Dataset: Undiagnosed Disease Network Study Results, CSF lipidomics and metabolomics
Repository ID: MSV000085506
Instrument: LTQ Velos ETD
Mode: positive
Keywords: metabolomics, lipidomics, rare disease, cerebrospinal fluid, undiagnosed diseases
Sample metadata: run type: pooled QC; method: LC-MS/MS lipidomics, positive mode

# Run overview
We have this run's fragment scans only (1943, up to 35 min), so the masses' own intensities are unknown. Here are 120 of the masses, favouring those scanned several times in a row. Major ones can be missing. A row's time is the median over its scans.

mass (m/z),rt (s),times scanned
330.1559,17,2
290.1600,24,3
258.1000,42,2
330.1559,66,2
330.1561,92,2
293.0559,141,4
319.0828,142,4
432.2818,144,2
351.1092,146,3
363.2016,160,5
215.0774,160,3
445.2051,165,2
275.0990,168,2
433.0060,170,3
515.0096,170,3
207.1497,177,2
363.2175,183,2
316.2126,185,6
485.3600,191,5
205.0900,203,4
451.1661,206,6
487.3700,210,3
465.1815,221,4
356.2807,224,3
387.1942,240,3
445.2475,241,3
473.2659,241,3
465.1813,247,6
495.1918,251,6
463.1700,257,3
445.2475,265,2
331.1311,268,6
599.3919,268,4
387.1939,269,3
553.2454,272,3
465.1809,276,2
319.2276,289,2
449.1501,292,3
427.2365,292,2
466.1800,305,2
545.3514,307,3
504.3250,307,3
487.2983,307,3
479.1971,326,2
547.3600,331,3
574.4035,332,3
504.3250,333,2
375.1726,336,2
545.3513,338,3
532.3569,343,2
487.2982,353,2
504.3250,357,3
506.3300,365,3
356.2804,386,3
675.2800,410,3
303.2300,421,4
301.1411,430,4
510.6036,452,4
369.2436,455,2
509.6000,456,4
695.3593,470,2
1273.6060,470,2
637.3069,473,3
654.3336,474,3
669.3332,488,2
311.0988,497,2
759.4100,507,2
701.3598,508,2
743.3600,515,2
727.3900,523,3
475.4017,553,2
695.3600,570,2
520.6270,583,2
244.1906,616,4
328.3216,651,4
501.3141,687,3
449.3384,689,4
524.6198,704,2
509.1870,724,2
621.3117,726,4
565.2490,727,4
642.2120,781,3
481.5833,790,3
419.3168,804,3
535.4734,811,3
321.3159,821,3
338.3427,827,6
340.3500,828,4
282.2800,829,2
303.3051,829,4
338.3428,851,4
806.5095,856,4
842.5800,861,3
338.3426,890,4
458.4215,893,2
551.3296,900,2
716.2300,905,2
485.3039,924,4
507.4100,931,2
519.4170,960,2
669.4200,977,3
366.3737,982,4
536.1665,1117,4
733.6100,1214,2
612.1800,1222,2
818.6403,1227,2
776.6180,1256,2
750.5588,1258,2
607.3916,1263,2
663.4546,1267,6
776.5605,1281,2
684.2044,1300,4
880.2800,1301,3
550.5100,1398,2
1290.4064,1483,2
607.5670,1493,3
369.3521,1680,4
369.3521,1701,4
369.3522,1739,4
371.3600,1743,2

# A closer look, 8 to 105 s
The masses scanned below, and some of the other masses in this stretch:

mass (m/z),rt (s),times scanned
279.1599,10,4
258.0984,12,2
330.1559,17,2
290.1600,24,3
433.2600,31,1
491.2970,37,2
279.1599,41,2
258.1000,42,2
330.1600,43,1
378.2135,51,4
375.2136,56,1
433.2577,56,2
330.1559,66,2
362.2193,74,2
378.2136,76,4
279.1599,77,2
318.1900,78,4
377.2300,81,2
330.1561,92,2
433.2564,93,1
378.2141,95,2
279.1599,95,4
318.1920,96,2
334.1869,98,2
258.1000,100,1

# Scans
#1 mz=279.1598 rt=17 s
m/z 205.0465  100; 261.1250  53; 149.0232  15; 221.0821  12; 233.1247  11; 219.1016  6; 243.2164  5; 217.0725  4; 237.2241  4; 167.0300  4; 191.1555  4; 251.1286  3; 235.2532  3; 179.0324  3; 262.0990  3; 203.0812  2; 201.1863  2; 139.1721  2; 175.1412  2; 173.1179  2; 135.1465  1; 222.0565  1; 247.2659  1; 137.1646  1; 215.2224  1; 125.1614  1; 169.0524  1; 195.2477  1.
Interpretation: Ion formula probably C16H23O4+. Some main peaks are unassigned, so the spectrum may be mixed.

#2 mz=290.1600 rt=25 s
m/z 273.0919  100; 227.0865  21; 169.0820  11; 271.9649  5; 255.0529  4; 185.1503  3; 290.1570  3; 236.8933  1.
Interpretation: Composition C13H24NO6+; not identified further. A better scan would help confirm this. Some main peaks are unassigned, so the spectrum may be mixed.

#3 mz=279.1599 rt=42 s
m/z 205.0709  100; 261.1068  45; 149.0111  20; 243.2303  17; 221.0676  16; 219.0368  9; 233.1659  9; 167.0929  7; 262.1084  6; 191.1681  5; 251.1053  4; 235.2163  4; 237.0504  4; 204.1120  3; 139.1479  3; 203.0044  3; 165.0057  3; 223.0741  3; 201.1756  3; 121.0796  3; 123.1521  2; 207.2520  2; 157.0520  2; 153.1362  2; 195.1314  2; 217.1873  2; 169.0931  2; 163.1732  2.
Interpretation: Composition C16H23O4+; not identified further. A better scan would help confirm this. Some main peaks are unassigned, so the spectrum may be mixed.

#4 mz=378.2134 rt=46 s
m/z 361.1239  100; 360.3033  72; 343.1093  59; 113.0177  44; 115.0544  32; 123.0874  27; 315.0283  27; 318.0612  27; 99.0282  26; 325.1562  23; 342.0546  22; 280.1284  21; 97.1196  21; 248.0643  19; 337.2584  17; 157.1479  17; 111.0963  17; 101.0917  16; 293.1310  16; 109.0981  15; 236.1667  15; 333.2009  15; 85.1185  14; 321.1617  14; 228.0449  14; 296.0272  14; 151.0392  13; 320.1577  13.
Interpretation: Ion formula probably C17H32NO8+. A better scan would help confirm this. Some main peaks are unassigned, so the spectrum may be mixed.

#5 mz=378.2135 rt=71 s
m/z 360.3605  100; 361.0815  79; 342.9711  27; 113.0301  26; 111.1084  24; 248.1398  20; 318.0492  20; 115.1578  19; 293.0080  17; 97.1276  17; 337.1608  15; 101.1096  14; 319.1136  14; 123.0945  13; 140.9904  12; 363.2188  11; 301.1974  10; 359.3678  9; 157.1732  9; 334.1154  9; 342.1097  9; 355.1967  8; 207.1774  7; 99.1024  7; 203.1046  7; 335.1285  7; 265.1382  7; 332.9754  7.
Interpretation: Ion formula probably C17H32NO8+. A better scan would help confirm this. Some main peaks are unassigned, so the spectrum may be mixed.

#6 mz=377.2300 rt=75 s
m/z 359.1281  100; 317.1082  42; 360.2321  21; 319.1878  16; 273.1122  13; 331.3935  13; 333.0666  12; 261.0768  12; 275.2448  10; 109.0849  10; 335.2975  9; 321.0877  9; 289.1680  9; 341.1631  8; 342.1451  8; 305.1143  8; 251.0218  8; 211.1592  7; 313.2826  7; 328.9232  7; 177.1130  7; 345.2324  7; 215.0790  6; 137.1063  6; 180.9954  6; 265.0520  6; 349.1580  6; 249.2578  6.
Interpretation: Ion formula probably C20H34NaO5+. A better scan would help confirm this. Some main peaks are unassigned, so the spectrum may be mixed.

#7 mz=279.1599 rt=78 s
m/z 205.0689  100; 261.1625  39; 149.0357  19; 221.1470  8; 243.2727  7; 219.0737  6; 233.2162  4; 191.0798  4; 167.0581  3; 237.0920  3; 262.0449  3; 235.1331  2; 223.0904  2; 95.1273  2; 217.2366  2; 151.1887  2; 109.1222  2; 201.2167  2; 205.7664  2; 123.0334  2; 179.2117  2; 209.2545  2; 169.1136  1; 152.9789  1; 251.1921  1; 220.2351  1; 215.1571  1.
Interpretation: Composition C16H23O4+; not identified further. A better scan would help confirm this. Some main peaks are unassigned, so the spectrum may be mixed.

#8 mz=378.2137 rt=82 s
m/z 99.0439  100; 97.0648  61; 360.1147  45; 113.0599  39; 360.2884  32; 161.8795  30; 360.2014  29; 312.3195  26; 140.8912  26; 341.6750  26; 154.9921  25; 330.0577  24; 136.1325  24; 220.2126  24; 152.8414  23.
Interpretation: Ion formula probably C17H32NO8+. A better scan would help confirm this.

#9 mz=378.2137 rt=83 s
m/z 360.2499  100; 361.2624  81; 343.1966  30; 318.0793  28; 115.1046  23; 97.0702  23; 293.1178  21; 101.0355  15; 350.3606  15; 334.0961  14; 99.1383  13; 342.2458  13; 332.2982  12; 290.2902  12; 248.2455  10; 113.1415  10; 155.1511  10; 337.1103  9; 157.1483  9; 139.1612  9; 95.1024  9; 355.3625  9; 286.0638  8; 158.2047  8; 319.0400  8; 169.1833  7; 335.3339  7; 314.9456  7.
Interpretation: Ion formula probably C17H32NO8+. A better scan would help confirm this. Some main peaks are unassigned, so the spectrum may be mixed.

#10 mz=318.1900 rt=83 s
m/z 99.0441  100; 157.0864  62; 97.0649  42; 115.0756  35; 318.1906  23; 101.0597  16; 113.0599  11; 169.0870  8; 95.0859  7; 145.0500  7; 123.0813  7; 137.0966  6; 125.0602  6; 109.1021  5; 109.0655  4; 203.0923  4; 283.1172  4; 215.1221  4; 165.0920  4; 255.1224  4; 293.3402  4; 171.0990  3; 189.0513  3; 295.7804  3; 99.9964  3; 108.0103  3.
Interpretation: By mass alone: 157.0864 C8H13O3+, 145.0500 C6H9O4+, 137.0966 C9H13O+, 125.0602 C7H9O2+, 123.0813 C8H11O+, 115.0756 C6H11O2+, 113.0599 C6H9O2+, 101.0597 C5H9O2+, 99.0441 C5H7O2+, 97.0649 C6H9O+, 95.0859 C7H11+.

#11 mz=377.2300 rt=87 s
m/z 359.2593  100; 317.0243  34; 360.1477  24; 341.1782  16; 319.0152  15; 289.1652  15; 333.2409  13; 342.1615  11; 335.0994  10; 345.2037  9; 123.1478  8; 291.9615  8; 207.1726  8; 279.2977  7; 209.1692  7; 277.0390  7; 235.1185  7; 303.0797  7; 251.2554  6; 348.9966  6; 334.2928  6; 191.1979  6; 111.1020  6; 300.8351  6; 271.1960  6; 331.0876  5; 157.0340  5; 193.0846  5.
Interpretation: Ion formula probably C20H34NaO5+. A better scan would help confirm this. Some main peaks are unassigned, so the spectrum may be mixed.

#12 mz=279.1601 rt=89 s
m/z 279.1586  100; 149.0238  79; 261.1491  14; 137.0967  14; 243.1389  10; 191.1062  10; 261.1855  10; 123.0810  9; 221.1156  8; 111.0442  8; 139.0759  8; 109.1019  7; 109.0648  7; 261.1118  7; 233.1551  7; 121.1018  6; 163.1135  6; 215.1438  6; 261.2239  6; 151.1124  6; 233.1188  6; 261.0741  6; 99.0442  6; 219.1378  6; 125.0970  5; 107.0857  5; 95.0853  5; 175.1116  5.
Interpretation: Ion C16H23O4+, likely [M+H]+ of C16H22O4; structure open. Estimated probability 0.99.
Chance of each structure for C16H22O4 [M+H]+: 12% Dibutyl phthalate, CCCCOC(=O)c1ccccc1C(=O)OCCCC; 88% other
Fragment ions: 95.0853 C7H11+; 99.0442 C5H7O2+; 107.0857 C8H11+; 109.0648 C7H9O+; 109.1019 C8H13+; 111.0442 C6H7O2+; 121.1018 C9H13+; 123.0810 C8H11O+; 125.0970 C8H13O+; 137.0967 C9H13O+; 139.0759 C8H11O2+; 149.0238 C8H5O3+; 151.1124 C10H15O+; 175.1116 C12H15O+; 191.1062 C12H15O2+ loss of C4H8O2; 215.1438 C15H19O+ loss of CH2O2 + H2O; 219.1378 C14H19O2+ loss of C2H4O2; 233.1188 C14H17O3+ loss of C2H6O; 233.1551 C15H21O2+ loss of CH2O2; 243.1389 C16H19O2+ loss of 2 H2O; 261.1491 C16H21O3+ loss of H2O; 279.1586 C16H23O4+ (precursor)

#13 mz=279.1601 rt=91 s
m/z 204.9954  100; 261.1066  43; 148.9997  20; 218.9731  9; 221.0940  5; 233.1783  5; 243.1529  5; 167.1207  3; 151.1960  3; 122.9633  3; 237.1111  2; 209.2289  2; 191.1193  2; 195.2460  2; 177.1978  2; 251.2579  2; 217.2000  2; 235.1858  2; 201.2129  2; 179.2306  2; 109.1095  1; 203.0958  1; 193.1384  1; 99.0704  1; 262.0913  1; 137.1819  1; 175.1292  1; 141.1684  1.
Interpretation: Composition C16H23O4+; not identified further. A better scan would help confirm this. Some main peaks are unassigned, so the spectrum may be mixed.

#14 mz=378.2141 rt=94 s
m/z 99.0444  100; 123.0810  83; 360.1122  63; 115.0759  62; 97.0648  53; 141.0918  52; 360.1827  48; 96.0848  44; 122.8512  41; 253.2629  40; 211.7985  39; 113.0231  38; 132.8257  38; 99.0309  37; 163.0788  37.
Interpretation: Ion formula probably C17H32NO8+. A better scan would help confirm this. Estimated probability 0.70.
Fragment ions: 97.0648 C6H9O+; 99.0444 C5H7O2+; 113.0231 C5H5O3+; 115.0759 C6H11O2+; 123.0810 C8H11O+; 141.0918 C8H13O2+

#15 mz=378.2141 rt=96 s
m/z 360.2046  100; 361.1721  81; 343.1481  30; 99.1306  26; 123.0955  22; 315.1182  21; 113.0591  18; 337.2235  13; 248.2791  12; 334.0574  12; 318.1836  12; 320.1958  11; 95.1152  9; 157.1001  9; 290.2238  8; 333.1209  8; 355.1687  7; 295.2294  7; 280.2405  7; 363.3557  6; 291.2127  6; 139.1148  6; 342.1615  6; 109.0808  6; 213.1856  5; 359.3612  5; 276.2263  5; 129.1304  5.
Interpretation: Ion formula probably C17H32NO8+. A better scan would help confirm this.

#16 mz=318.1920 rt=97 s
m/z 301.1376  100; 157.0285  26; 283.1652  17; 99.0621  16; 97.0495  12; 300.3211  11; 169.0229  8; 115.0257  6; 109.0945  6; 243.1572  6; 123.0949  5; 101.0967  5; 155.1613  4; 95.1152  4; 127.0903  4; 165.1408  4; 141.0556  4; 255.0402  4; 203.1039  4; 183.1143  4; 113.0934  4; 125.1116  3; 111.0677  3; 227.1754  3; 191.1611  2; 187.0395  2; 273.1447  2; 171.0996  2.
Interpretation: Composition C15H28NO6+; not identified further. A better scan would help confirm this. Some main peaks are unassigned, so the spectrum may be mixed.

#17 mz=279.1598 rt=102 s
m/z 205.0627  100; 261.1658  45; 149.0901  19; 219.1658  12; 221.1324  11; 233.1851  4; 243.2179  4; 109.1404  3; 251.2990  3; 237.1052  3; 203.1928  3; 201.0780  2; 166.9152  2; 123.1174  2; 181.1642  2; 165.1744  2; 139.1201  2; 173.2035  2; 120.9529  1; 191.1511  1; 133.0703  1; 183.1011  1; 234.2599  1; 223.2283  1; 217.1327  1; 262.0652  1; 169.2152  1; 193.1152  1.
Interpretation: Composition C16H23O4+; not identified further. A better scan would help confirm this. Some main peaks are unassigned, so the spectrum may be mixed.

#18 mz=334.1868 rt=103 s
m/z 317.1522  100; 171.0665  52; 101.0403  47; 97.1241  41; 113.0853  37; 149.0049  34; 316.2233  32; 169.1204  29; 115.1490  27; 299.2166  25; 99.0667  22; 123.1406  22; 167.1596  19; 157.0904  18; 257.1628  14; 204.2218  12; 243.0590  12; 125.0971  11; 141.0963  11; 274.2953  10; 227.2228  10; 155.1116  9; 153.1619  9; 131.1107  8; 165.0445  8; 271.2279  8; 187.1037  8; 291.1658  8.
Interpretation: By mass alone: 115.1490 C8H19+, 99.0667 C3H7N4+.

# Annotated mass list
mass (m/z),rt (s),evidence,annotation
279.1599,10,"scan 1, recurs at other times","tentatively C16H23O4+ (the spectrum may be mixed) (perhaps background, or a peak's tail)"
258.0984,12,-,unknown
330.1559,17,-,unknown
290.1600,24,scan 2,probably C13H24NO6+ (the spectrum may be mixed)
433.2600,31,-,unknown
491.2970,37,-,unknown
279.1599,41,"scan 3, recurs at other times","probably C16H23O4+ (the spectrum may be mixed) (perhaps background, or a peak's tail)"
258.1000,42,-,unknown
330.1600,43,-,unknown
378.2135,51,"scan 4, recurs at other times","tentatively C17H32NO8+ (the spectrum may be mixed) (perhaps background, or a peak's tail)"
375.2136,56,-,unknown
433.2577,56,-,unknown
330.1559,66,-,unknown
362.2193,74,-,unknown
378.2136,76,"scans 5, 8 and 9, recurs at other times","tentatively C17H32NO8+ (the spectrum may be mixed) (perhaps background, or a peak's tail)"
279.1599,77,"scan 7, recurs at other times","probably C16H23O4+ (the spectrum may be mixed) (perhaps background, or a peak's tail)"
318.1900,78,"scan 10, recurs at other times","unknown (perhaps background, or a peak's tail)"
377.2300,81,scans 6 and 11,tentatively C20H34NaO5+ (the spectrum may be mixed)
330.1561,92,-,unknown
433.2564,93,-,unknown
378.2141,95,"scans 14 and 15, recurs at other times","tentatively C17H32NO8+ (perhaps background, or a peak's tail)"
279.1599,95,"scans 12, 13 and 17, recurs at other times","probably C16H22O4 [M+H]+ (perhaps background, or a peak's tail)"
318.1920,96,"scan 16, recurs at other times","probably C15H28NO6+ (the spectrum may be mixed) (perhaps background, or a peak's tail)"
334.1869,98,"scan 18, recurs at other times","unknown (perhaps background, or a peak's tail)"
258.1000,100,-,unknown